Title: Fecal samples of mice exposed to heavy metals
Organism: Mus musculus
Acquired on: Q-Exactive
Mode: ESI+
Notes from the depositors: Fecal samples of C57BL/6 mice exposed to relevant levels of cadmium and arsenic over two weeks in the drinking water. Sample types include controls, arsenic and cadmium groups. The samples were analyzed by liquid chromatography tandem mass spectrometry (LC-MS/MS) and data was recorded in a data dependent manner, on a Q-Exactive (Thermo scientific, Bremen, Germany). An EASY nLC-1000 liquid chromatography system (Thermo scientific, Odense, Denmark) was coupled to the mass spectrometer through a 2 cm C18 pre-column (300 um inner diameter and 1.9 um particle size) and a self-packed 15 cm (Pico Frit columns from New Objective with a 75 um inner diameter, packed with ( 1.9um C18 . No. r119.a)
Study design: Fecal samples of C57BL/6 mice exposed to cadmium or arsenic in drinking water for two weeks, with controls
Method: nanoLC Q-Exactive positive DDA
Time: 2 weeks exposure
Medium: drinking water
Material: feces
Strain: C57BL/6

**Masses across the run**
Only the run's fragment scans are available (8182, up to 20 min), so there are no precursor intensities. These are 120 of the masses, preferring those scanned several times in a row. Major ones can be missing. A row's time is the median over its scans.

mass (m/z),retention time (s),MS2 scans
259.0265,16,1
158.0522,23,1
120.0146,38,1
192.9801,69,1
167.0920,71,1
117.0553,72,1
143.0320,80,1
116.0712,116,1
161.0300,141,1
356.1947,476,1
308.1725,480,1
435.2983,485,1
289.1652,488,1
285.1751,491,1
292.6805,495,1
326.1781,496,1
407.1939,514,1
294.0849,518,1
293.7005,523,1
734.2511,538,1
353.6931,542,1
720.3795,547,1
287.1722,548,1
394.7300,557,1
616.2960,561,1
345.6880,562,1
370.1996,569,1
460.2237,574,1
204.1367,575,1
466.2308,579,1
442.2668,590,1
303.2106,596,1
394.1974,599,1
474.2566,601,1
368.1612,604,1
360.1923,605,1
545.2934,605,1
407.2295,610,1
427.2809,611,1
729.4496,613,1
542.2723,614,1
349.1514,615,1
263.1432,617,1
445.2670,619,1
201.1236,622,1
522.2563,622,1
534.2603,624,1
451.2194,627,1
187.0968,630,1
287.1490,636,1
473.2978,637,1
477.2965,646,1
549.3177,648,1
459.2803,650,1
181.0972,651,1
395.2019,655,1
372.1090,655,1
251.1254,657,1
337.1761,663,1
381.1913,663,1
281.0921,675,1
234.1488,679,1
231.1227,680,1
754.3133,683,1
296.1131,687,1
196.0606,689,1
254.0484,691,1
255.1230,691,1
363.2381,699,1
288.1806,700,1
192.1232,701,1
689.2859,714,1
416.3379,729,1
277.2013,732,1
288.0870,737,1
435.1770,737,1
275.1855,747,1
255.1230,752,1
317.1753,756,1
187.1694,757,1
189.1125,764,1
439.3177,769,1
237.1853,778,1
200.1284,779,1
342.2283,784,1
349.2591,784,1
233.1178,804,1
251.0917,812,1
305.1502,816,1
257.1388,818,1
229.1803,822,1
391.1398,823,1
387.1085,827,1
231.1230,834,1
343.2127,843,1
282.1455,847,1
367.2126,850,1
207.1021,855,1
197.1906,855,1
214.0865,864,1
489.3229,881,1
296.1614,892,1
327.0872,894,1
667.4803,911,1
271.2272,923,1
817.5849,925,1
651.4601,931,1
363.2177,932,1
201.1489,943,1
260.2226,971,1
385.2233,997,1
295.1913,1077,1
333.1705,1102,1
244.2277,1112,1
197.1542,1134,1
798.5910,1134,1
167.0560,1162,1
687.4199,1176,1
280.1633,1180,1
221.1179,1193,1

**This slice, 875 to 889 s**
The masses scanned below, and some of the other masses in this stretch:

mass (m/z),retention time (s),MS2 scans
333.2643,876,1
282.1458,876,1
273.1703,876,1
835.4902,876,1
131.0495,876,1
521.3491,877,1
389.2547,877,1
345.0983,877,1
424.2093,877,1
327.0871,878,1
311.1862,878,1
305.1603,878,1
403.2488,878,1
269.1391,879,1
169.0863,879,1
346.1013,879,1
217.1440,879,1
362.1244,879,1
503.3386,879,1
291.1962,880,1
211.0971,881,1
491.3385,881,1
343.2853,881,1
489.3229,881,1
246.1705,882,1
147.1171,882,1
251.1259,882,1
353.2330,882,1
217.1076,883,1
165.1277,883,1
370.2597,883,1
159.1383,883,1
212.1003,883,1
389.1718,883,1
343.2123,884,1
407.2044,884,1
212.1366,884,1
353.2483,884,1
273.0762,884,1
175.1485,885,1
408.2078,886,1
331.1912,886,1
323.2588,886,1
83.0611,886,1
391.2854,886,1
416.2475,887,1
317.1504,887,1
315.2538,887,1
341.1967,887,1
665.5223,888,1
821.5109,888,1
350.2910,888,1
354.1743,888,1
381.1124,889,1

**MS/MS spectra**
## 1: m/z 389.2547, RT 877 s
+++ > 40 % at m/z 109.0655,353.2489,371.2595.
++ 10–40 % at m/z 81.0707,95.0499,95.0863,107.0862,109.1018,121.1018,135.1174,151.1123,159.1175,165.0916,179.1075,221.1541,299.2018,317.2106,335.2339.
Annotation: Low-mass fragments fit 159.1175 C12H15+, 135.1174 C10H15+, 121.1018 C9H13+, 109.1018 C8H13+, 109.0655 C7H9O+, 107.0862 C8H11+, 95.0863 C7H11+, 95.0499 C6H7O+, 81.0707 C6H9+.

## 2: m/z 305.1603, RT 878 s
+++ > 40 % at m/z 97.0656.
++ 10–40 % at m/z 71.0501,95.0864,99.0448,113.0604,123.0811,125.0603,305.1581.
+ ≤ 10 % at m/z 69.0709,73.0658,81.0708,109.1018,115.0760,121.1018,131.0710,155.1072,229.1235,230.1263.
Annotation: Best ion formula, uncertain: C14H25O7+.
Annotated peaks: 69.0709: C5H9+; 71.0501: C4H7O+; 73.0658: C4H9O+; 81.0708: C6H9+; 95.0864: C7H11+; 97.0656: C6H9O+; 99.0448: C5H7O2+; 109.1018: C8H13+; 113.0604: C6H9O2+; 115.0760: C6H11O2+; 121.1018: C9H13+; 123.0811: C8H11O+; 125.0603: C7H9O2+; 131.0710: C6H11O3+; 155.1072: C9H15O2+; 305.1581: C14H25O7+ (precursor)

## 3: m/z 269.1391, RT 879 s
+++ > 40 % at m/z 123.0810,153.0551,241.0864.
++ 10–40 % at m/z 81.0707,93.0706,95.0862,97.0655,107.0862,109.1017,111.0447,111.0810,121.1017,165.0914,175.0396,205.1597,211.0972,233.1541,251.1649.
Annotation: C14H21O5+; most likely C14H20O5 as [M+H]+. No structure assigned.
Annotated peaks: 81.0707: C6H9+; 93.0706: C7H9+; 95.0862: C7H11+; 97.0655: C6H9O+; 107.0862: C8H11+; 109.1017: C8H13+; 111.0447: C6H7O2+; 111.0810: C7H11O+; 121.1017: C9H13+; 123.0810: C8H11O+; 153.0551: C8H9O3+; 165.0914: C10H13O2+; 211.0972: C11H15O4+ (C3H6O lost)

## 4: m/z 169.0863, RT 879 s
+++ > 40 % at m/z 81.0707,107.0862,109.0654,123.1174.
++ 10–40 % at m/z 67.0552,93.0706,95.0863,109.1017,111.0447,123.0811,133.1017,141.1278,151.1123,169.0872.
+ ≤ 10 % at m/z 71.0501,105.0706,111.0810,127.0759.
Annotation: C9H13O3+; most likely C9H12O3 as [M+H]+. No structure assigned.
Annotated peaks: 67.0552: C5H7+; 71.0501: C4H7O+ (C5H6O2 lost); 81.0707: C6H9+ (C3H4O3 lost); 93.0706: C7H9+ (C2H4O3 lost); 95.0863: C7H11+ (C2H2O3 lost); 105.0706: C8H9+ (CH2O2 + H2O lost); 107.0862: C8H11+ (CH2O3 lost); 109.0654: C7H9O+ (C2H4O2 lost); 111.0447: C6H7O2+ (C3H6O lost); 111.0810: C7H11O+ (C2H2O2 lost); 123.0811: C8H11O+ (CH2O2 lost); 127.0759: C7H11O2+ (C2H2O lost); 169.0872: C9H13O3+ (precursor)

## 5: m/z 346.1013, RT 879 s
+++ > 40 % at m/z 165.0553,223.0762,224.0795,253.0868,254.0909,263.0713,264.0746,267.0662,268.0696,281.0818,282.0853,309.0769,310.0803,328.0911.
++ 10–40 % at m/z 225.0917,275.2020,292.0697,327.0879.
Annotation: Best ion formula, uncertain: C18H17O7+. What was isolated is the M+1 isotope of that ion.

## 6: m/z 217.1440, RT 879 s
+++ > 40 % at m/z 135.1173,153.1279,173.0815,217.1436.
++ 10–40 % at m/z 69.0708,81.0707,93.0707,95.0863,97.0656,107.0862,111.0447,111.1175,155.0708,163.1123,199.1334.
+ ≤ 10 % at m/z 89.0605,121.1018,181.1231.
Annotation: Tentatively Undecanedioic acid, O=C(O)CCCCCCCCCC(=O)O (C11H20O4, [M+H]+).
Possible structures for C11H20O4 [M+H]+ (probability): Undecanedioic acid, O=C(O)CCCCCCCCCC(=O)O: 65%; none of these: 35%
Annotated peaks: 69.0708: C5H9+; 81.0707: C6H9+; 89.0605: C4H9O2+; 93.0707: C7H9+; 95.0863: C7H11+; 97.0656: C6H9O+; 107.0862: C8H11+; 111.0447: C6H7O2+; 111.1175: C8H15+; 121.1018: C9H13+; 135.1173: C10H15+; 153.1279: C10H17O+ (CH2O2 + H2O lost); 155.0708: C8H11O3+; 163.1123: C11H15O+ (3 H2O lost); 173.0815: C8H13O4+ (C3H8 lost); 181.1231: C11H17O2+ (2 H2O lost); 199.1334: C11H19O3+ (H2O lost); 217.1436: C11H21O4+ (precursor)

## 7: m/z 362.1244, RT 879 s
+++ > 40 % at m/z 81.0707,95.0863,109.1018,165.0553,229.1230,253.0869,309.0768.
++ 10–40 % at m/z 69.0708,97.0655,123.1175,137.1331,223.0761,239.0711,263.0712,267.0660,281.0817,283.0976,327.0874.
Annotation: C18H20NO7+; most likely C18H16O7 as [M+NH4]+. No structure assigned.
Annotated peaks: 69.0708: C5H9+; 81.0707: C6H9+; 95.0863: C7H11+; 97.0655: C6H9O+; 109.1018: C8H13+; 123.1175: C9H15+; 165.0553: C9H9O3+; 223.0761: C15H11O2+; 229.1230: C15H17O2+; 239.0711: C15H11O3+; 253.0869: C16H13O3+; 263.0712: C17H11O3+; 267.0660: C16H11O4+; 281.0817: C17H13O4+; 283.0976: C17H15O4+ (CH5NO3 lost); 309.0768: C18H13O5+ (2 H2O + NH3 lost); 327.0874: C18H15O6+ (H2O + NH3 lost)

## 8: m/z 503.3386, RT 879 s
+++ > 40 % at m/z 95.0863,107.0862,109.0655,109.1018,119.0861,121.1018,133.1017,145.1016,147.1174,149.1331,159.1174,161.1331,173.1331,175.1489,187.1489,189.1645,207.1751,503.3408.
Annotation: Ion formula C30H47O6+; adduct and structure open. Class: Prenol lipids.
Annotated peaks: 95.0863: C7H11+; 107.0862: C8H11+; 109.0655: C7H9O+; 109.1018: C8H13+; 119.0861: C9H11+; 121.1018: C9H13+; 133.1017: C10H13+; 145.1016: C11H13+; 147.1174: C11H15+; 149.1331: C11H17+; 159.1174: C12H15+; 161.1331: C12H17+; 173.1331: C13H17+; 175.1489: C13H19+; 187.1489: C14H19+; 189.1645: C14H21+; 207.1751: C14H23O+; 503.3408: C30H47O6+ (precursor)

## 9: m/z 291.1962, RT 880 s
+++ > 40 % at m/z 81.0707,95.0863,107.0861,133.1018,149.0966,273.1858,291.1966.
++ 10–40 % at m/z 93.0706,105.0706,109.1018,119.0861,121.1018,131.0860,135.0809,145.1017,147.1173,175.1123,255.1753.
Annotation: Mass differences fit H2O to 273.1858, 2 H2O to 255.1753. Low-mass fragments fit 147.1173 C11H15+, 145.1017 C11H13+, 133.1018 C10H13+, 131.0860 C10H11+, 121.1018 C9H13+, 119.0861 C9H11+, 109.1018 C8H13+, 107.0861 C8H11+, 105.0706 C8H9+, 95.0863 C7H11+, 93.0706 C7H9+, 81.0707 C6H9+.

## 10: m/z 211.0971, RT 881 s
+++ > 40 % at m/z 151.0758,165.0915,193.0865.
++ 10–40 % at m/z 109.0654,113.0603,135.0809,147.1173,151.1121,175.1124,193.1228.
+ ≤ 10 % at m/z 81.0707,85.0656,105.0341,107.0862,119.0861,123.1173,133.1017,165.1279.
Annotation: Ion formula C11H15O4+; adduct and structure open.
Annotated peaks: 81.0707: C6H9+; 85.0656: C5H9O+; 105.0341: C7H5O+; 107.0862: C8H11+; 109.0654: C7H9O+; 113.0603: C6H9O2+ (C5H6O2 lost); 119.0861: C9H11+ (C2H4O4 lost); 123.1173: C9H15+ (C2O4 lost); 133.1017: C10H13+ (CH2O4 lost); 135.0809: C9H11O+ (C2H4O3 lost); 151.0758: C9H11O2+ (C2H4O2 lost); 165.0915: C10H13O2+ (CH2O2 lost); 193.0865: C11H13O3+ (H2O lost)

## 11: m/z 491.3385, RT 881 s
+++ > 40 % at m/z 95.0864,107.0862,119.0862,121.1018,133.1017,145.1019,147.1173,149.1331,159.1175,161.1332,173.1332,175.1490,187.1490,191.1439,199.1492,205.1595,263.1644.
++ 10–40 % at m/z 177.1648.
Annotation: C29H47O6+; most likely C29H46O6 as [M+H]+. No structure assigned. Class: Prenol lipids.
Annotated peaks: 95.0864: C7H11+; 107.0862: C8H11+; 119.0862: C9H11+; 121.1018: C9H13+; 133.1017: C10H13+; 145.1019: C11H13+; 147.1173: C11H15+; 149.1331: C11H17+; 159.1175: C12H15+; 161.1332: C12H17+; 173.1332: C13H17+; 175.1490: C13H19+; 177.1648: C13H21+; 187.1490: C14H19+; 191.1439: C13H19O+; 199.1492: C15H19+; 205.1595: C14H21O+; 263.1644: C16H23O3+

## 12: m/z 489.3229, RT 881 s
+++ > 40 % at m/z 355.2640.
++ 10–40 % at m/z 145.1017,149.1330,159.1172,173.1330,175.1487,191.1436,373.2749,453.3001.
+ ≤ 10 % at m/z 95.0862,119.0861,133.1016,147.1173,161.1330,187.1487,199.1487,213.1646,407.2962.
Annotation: Best ion formula, uncertain: C29H45O6+.
Annotated peaks: 95.0862: C7H11+; 119.0861: C9H11+; 133.1016: C10H13+; 145.1017: C11H13+; 147.1173: C11H15+; 149.1330: C11H17+; 159.1172: C12H15+; 161.1330: C12H17+; 173.1330: C13H17+; 175.1487: C13H19+; 187.1487: C14H19+; 191.1436: C13H19O+; 199.1487: C15H19+; 213.1646: C16H21+; 355.2640: C24H35O2+; 373.2749: C24H37O3+; 407.2962: C28H39O2+

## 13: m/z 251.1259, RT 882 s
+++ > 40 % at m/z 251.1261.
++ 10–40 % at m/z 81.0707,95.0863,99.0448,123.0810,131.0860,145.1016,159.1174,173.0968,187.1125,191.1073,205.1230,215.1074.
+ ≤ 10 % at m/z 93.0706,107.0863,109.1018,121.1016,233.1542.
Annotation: C12H20NaO4+; most likely C12H20O4 as [M+Na]+. No structure assigned.
Annotated peaks: 81.0707: C6H9+; 93.0706: C7H9+; 95.0863: C7H11+; 99.0448: C5H7O2+; 107.0863: C8H11+; 109.1018: C8H13+; 121.1016: C9H13+; 123.0810: C8H11O+; 131.0860: C10H11+; 145.1016: C11H13+; 159.1174: C12H15+; 173.0968: C12H13O+; 191.1073: C12H15O2+; 251.1261: C12H20NaO4+ (precursor)

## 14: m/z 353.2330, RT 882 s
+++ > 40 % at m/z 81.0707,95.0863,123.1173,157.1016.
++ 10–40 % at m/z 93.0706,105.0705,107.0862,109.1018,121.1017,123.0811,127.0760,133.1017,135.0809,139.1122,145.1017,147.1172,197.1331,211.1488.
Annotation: C20H33O5+; most likely C20H32O5 as [M+H]+. No structure assigned.
Annotated peaks: 81.0707: C6H9+; 93.0706: C7H9+; 95.0863: C7H11+; 105.0705: C8H9+; 107.0862: C8H11+; 109.1018: C8H13+; 121.1017: C9H13+; 123.0811: C8H11O+; 123.1173: C9H15+; 127.0760: C7H11O2+; 133.1017: C10H13+; 135.0809: C9H11O+; 139.1122: C9H15O+; 145.1017: C11H13+; 147.1172: C11H15+; 157.1016: C12H13+

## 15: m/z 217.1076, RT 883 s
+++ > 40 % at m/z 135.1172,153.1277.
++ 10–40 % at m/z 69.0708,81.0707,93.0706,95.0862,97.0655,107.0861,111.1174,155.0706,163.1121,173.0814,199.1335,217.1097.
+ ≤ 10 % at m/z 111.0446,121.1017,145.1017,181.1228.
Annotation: Best ion formula, uncertain: C10H17O5+.

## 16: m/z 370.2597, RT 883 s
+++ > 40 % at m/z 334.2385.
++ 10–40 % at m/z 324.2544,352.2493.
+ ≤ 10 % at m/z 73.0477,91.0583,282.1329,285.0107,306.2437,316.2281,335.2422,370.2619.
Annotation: Ion formula C20H36NO5+; adduct and structure open.
Annotated peaks: 324.2544: C19H34NO3+ (CH2O2 lost); 334.2385: C20H32NO3+ (2 H2O lost); 352.2493: C20H34NO4+ (H2O lost); 370.2619: C20H36NO5+ (precursor)

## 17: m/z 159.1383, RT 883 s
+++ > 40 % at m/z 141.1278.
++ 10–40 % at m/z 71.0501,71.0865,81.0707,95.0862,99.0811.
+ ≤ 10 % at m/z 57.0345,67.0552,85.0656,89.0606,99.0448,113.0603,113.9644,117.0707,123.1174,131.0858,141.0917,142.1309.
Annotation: C9H19O2+; most likely C9H18O2 as [M+H]+. No structure assigned.
Possible structures for C9H18O2 [M+H]+ (probability): 1-hydroxynonan-4-one, CCCCCC(=O)CCCO: 18%; 1-hydroxy-7-methyloctan-4-one, CC(C)CCC(=O)CCCO: 4%; none of these: 78%
Annotated peaks: 67.0552: C5H7+; 71.0501: C4H7O+ (C5H12O lost); 71.0865: C5H11+ (C4H8O2 lost); 81.0707: C6H9+; 95.0862: C7H11+; 99.0811: C6H11O+ (C3H8O lost); 141.1278: C9H17O+ (H2O lost)

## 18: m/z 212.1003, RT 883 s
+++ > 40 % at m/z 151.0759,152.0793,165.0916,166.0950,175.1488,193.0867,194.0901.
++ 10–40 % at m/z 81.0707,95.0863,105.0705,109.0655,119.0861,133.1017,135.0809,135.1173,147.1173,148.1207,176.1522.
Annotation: C11H15O4+; most likely C11H14O4 as [M+H]+. No structure assigned. What was isolated is the M+1 isotope of that ion.

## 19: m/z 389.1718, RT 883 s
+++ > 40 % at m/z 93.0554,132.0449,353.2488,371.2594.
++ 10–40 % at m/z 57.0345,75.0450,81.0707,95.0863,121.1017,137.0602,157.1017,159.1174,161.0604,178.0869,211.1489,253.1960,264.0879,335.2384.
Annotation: Low-mass fragments fit 159.1174 C12H15+, 157.1017 C12H13+, 121.1017 C9H13+, 95.0863 C7H11+, 93.0554 C3H9O3+, 81.0707 C6H9+, 75.0450 C3H7O2+, 57.0345 C3H5O+.

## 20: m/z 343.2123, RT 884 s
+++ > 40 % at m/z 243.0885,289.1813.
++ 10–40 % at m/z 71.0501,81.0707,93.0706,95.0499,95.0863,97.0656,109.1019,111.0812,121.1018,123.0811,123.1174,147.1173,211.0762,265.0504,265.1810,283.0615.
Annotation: Best ion formula, uncertain: C18H31O6+.
Annotated peaks: 71.0501: C4H7O+; 81.0707: C6H9+; 93.0706: C7H9+; 95.0499: C6H7O+; 95.0863: C7H11+; 97.0656: C6H9O+; 109.1019: C8H13+; 111.0812: C7H11O+; 121.1018: C9H13+; 123.0811: C8H11O+; 123.1174: C9H15+; 147.1173: C11H15+; 243.0885: C11H15O6+; 265.1810: C16H25O3+ (C2H6O3 lost); 289.1813: C18H25O3+ (3 H2O lost)

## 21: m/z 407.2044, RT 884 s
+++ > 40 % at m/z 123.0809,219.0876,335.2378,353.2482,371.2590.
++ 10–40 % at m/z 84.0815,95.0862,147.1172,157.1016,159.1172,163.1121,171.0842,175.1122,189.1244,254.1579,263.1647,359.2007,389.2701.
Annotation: Mass differences fit CH4S to 359.2007. Low-mass fragments fit 159.1172 C12H15+, 157.1016 C12H13+, 147.1172 C11H15+, 95.0862 C7H11+, 84.0815 C5H10N+. Commonly read as 84.0815 (lysine or pipecolate immonium), though other structures fit.

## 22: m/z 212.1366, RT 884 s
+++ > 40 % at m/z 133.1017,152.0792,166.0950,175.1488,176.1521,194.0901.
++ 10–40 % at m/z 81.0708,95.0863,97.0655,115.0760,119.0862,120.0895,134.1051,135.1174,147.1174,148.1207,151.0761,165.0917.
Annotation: Ion formula C12H19O3+; adduct and structure open. What was isolated is the M+1 isotope of that ion.

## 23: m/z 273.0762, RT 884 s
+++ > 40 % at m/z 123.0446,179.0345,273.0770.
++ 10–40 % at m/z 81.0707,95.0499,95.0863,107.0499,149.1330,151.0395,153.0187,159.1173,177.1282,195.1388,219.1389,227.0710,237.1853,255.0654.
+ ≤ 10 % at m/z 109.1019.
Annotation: Tentatively BIDD:ER0071, O=C1c2c(O)cc(O)cc2OCC1c1ccc(O)cc1 or a related isomer (C15H12O5, [M+H]+).
Possible structures for C15H12O5 [M+H]+ (probability): BIDD:ER0071, O=C1c2c(O)cc(O)cc2OCC1c1ccc(O)cc1: 34%; 6-Hydroxydihydrodaidzein, O=C1c2cc(O)c(O)cc2OCC1c1ccc(O)cc1: 19%; 6,7-dihydroxy-3-(4-hydroxyphenyl)-3,4-dihydrochromen-2-one, O=C1Oc2cc(O)c(O)cc2CC1c1ccc(O)cc1: 9%; 7,8-dihydroxy-3-(4-hydroxyphenyl)-3,4-dihydrochromen-2-one, O=C1Oc2c(ccc(O)c2O)CC1c1ccc(O)cc1: 7%; 8-Hydroxydihydrodaidzein, O=C1c2ccc(O)c(O)c2OCC1c1ccc(O)cc1: 7%; none of these: 24%
Annotated peaks: 95.0499: C6H7O+; 107.0499: C7H7O+; 123.0446: C7H7O2+; 151.0395: C8H7O3+; 153.0187: C7H5O4+; 179.0345: C9H7O4+ (C6H6O lost); 227.0710: C14H11O3+ (CH2O2 lost); 273.0770: C15H13O5+ (precursor)

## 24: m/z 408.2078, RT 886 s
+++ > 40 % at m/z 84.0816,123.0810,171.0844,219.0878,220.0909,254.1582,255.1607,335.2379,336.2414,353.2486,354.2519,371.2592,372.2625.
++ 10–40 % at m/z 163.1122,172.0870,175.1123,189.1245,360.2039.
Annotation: Low-mass fragments fit 123.0810 C8H11O+, 84.0816 C5H10N+. Commonly read as 84.0816 (lysine or pipecolate immonium), though other structures fit.

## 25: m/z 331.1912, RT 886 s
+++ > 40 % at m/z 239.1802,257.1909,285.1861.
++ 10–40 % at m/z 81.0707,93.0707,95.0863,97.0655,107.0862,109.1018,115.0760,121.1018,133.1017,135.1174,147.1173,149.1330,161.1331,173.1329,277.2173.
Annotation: Ion formula C20H27O4+; adduct and structure open.
Annotated peaks: 81.0707: C6H9+; 93.0707: C7H9+; 95.0863: C7H11+; 97.0655: C6H9O+; 107.0862: C8H11+; 109.1018: C8H13+; 115.0760: C6H11O2+; 121.1018: C9H13+; 133.1017: C10H13+; 135.1174: C10H15+; 147.1173: C11H15+; 149.1330: C11H17+; 161.1331: C12H17+; 173.1329: C13H17+; 239.1802: C18H23+ (C2H4O4 lost); 257.1909: C18H25O+ (C2H2O3 lost); 285.1861: C19H25O2+ (CH2O2 lost)

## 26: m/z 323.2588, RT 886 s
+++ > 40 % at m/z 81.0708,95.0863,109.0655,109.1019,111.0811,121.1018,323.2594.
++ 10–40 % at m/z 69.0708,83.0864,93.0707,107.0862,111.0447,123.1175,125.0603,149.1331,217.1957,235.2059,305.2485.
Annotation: Ion formula C20H35O3+; adduct and structure open.
Annotated peaks: 69.0708: C5H9+; 81.0708: C6H9+; 83.0864: C6H11+; 93.0707: C7H9+; 95.0863: C7H11+; 107.0862: C8H11+; 109.0655: C7H9O+; 109.1019: C8H13+; 111.0447: C6H7O2+; 111.0811: C7H11O+; 121.1018: C9H13+; 123.1175: C9H15+; 125.0603: C7H9O2+; 149.1331: C11H17+; 217.1957: C16H25+; 235.2059: C16H27O+ (C4H8O2 lost); 305.2485: C20H33O2+ (H2O lost); 323.2594: C20H35O3+ (precursor)

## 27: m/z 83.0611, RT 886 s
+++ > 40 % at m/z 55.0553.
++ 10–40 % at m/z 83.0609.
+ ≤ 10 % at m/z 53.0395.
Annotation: C4H7N2+; most likely C4H6N2 as [M+H]+. No structure assigned.

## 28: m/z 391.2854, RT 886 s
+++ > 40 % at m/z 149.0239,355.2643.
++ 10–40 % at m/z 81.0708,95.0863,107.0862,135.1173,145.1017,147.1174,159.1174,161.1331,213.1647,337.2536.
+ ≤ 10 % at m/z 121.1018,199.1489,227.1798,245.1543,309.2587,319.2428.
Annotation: Likely 12-Ketolithocholic acid, CC(CCC(=O)O)C1CCC2C3CCC4CC(O)CCC4(C)C3CC(=O)C12C or a close isomer (C24H38O4, [M+H]+). Class: Steroids and steroid derivatives.
Possible structures for C24H38O4 [M+H]+ (probability): 12-Ketolithocholic acid, CC(CCC(=O)O)C1CCC2C3CCC4CC(O)CCC4(C)C3CC(=O)C12C: 28%; 3beta-Hydroxy-11-oxo-5beta-cholan-24-oic Acid, CC(CCC(=O)O)C1CCC2C3CCC4CC(O)CCC4(C)C3C(=O)CC12C: 12%; 3alpha,7beta-Dihydroxy-5beta-chol-22-en-24-oic Acid, CC(C=CC(=O)O)C1CCC2C3C(O)CC4CC(O)CCC4(C)C3CCC12C: 6%; 7beta-Hydroxy-12-oxo-5beta-cholan-24-oic Acid, CC(CCC(=O)O)C1CCC2C3C(O)CC4CCCCC4(C)C3CC(=O)C12C: 5%; none of these: 49%
Annotated peaks: 81.0708: C6H9+; 95.0863: C7H11+; 107.0862: C8H11+; 121.1018: C9H13+; 135.1173: C10H15+; 145.1017: C11H13+; 147.1174: C11H15+; 149.0239: C8H5O3+; 159.1174: C12H15+; 161.1331: C12H17+; 199.1489: C15H19+; 213.1647: C16H21+; 227.1798: C17H23+; 245.1543: C16H21O2+; 309.2587: C23H33+; 319.2428: C24H31+; 337.2536: C24H33O+ (3 H2O lost); 355.2643: C24H35O2+ (2 H2O lost)

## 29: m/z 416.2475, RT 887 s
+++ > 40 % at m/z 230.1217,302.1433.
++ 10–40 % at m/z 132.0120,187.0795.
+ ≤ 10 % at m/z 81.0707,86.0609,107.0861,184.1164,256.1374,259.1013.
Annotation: Best formula C21H37NO5S as [M+H]+; not identified further.
Annotated peaks: 132.0120: C4H6NO2S+; 184.1164: C10H18NS+; 187.0795: C9H15O2S+; 230.1217: C11H20NO2S+; 256.1374: C13H22NO2S+; 259.1013: C12H19O4S+; 302.1433: C14H24NO4S+

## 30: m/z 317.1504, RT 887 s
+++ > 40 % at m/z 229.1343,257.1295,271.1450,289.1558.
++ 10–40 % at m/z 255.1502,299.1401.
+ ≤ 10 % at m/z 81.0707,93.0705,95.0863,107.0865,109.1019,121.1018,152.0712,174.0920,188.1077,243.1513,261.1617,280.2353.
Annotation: C17H21N2O4+; most likely C17H20N2O4 as [M+H]+. No structure assigned. Class: Tetrapyrroles and derivatives.
Possible structures for C17H20N2O4 [M+H]+ (probability): CCC1=C(C)C(=O)NC1=Cc1[nH]c(C=O)c(CCC(=O)O)c1C (in silico): 11%; CCC1=C(C)C(=Cc2[nH]c(C=O)c(CCC(=O)O)c2C)NC1=O (in silico): 5%; none of these: 84%
Annotated peaks: 81.0707: C6H9+; 95.0863: C7H11+; 109.1019: C8H13+; 152.0712: C8H10NO2+; 229.1343: C14H17N2O+ (C3H4O3 lost); 243.1513: C15H19N2O+ (C2H2O3 lost); 255.1502: C16H19N2O+ (CH2O3 lost); 257.1295: C15H17N2O2+ (C2H4O2 lost); 271.1450: C16H19N2O2+ (CH2O2 lost); 289.1558: C16H21N2O3+ (CO lost); 299.1401: C17H19N2O3+ (H2O lost)

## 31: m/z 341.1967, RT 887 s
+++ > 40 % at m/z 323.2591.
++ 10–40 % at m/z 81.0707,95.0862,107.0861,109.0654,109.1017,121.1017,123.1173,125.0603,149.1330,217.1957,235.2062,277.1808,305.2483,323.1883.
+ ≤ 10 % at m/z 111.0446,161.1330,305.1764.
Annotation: Best ion formula, uncertain: C18H29O6+.
Annotated peaks: 81.0707: C6H9+; 95.0862: C7H11+; 107.0861: C8H11+; 109.0654: C7H9O+; 109.1017: C8H13+; 111.0446: C6H7O2+; 121.1017: C9H13+; 123.1173: C9H15+; 125.0603: C7H9O2+; 149.1330: C11H17+; 161.1330: C12H17+; 217.1957: C16H25+; 235.2062: C16H27O+; 277.1808: C17H25O3+ (CH2O2 + H2O lost); 305.1764: C18H25O4+ (2 H2O lost); 323.1883: C18H27O5+ (H2O lost)

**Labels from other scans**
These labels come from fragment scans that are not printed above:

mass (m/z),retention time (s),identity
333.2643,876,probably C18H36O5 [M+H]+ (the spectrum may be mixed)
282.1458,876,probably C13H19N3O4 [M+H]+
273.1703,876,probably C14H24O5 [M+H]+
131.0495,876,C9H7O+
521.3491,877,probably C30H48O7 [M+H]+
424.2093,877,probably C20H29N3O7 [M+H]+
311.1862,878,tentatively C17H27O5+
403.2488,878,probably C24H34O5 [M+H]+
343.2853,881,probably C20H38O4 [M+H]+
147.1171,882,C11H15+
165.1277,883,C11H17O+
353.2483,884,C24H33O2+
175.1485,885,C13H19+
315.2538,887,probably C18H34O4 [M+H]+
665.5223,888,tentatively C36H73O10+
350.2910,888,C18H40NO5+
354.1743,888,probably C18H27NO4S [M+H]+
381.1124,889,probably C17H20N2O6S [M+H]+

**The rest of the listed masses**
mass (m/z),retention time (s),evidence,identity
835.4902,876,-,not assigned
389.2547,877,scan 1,not assigned
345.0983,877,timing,probably [M+H]+ of the molecule that gives 362.1244 (C18H16O7)
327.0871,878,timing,probably [M+H-H2O]+ of the molecule that gives 362.1244 (C18H16O7)
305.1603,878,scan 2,tentatively C14H25O7+
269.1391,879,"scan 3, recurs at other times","probably C14H20O5 [M+H]+ (perhaps background, or a peak's tail)"
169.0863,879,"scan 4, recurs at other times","probably C9H12O3 [M+H]+ (perhaps background, or a peak's tail)"
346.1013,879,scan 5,perhaps an isotope peak of C18H17O7+
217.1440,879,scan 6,"tentatively Undecanedioic acid, C11H20O4 [M+H]+"
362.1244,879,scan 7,probably C18H16O7 [M+NH4]+
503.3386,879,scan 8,C30H47O6+
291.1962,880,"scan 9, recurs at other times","not assigned (perhaps background, or a peak's tail)"
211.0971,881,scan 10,C11H15O4+
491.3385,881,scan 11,probably C29H46O6 [M+H]+
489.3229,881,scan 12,tentatively C29H45O6+
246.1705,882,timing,probably [M+NH4]+ of the molecule that gives 251.1259 (C12H20O4)
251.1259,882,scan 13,probably C12H20O4 [M+Na]+
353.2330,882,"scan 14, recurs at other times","probably C20H32O5 [M+H]+ (perhaps background, or a peak's tail)"
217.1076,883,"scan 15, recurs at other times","tentatively C10H17O5+ (perhaps background, or a peak's tail)"
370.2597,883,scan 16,C20H36NO5+
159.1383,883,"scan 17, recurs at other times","probably C9H18O2 [M+H]+ (perhaps background, or a peak's tail)"
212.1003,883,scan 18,perhaps an isotope peak of C11H15O4+
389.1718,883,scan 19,not assigned
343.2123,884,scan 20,tentatively C18H31O6+
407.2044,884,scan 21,not assigned
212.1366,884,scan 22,perhaps an isotope peak of C12H19O3+
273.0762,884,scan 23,"tentatively BIDD:ER0071 or an isomer, C15H12O5 [M+H]+"
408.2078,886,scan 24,not assigned
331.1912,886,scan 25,C20H27O4+
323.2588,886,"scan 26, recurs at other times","C20H35O3+ (perhaps background, or a peak's tail)"
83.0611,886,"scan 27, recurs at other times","probably C4H6N2 [M+H]+ (perhaps background, or a peak's tail)"
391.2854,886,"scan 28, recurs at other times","likely 12-Ketolithocholic acid or an isomer, C24H38O4 [M+H]+ (perhaps background, or a peak's tail)"
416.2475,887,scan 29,probably C21H37NO5S [M+H]+
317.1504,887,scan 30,probably C17H20N2O4 [M+H]+
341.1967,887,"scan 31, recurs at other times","tentatively C18H29O6+ (perhaps background, or a peak's tail)"
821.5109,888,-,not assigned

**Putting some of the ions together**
- At 879 s, 3 masses probably come from one molecule, C18H16O7: 362.1244 [M+NH4]+, 345.0983 [M+H]+ and 327.0871 [M+H-H2O]+.
- At 882 s, 2 masses probably come from one molecule, C12H20O4: 251.1259 [M+Na]+ and 246.1705 [M+NH4]+.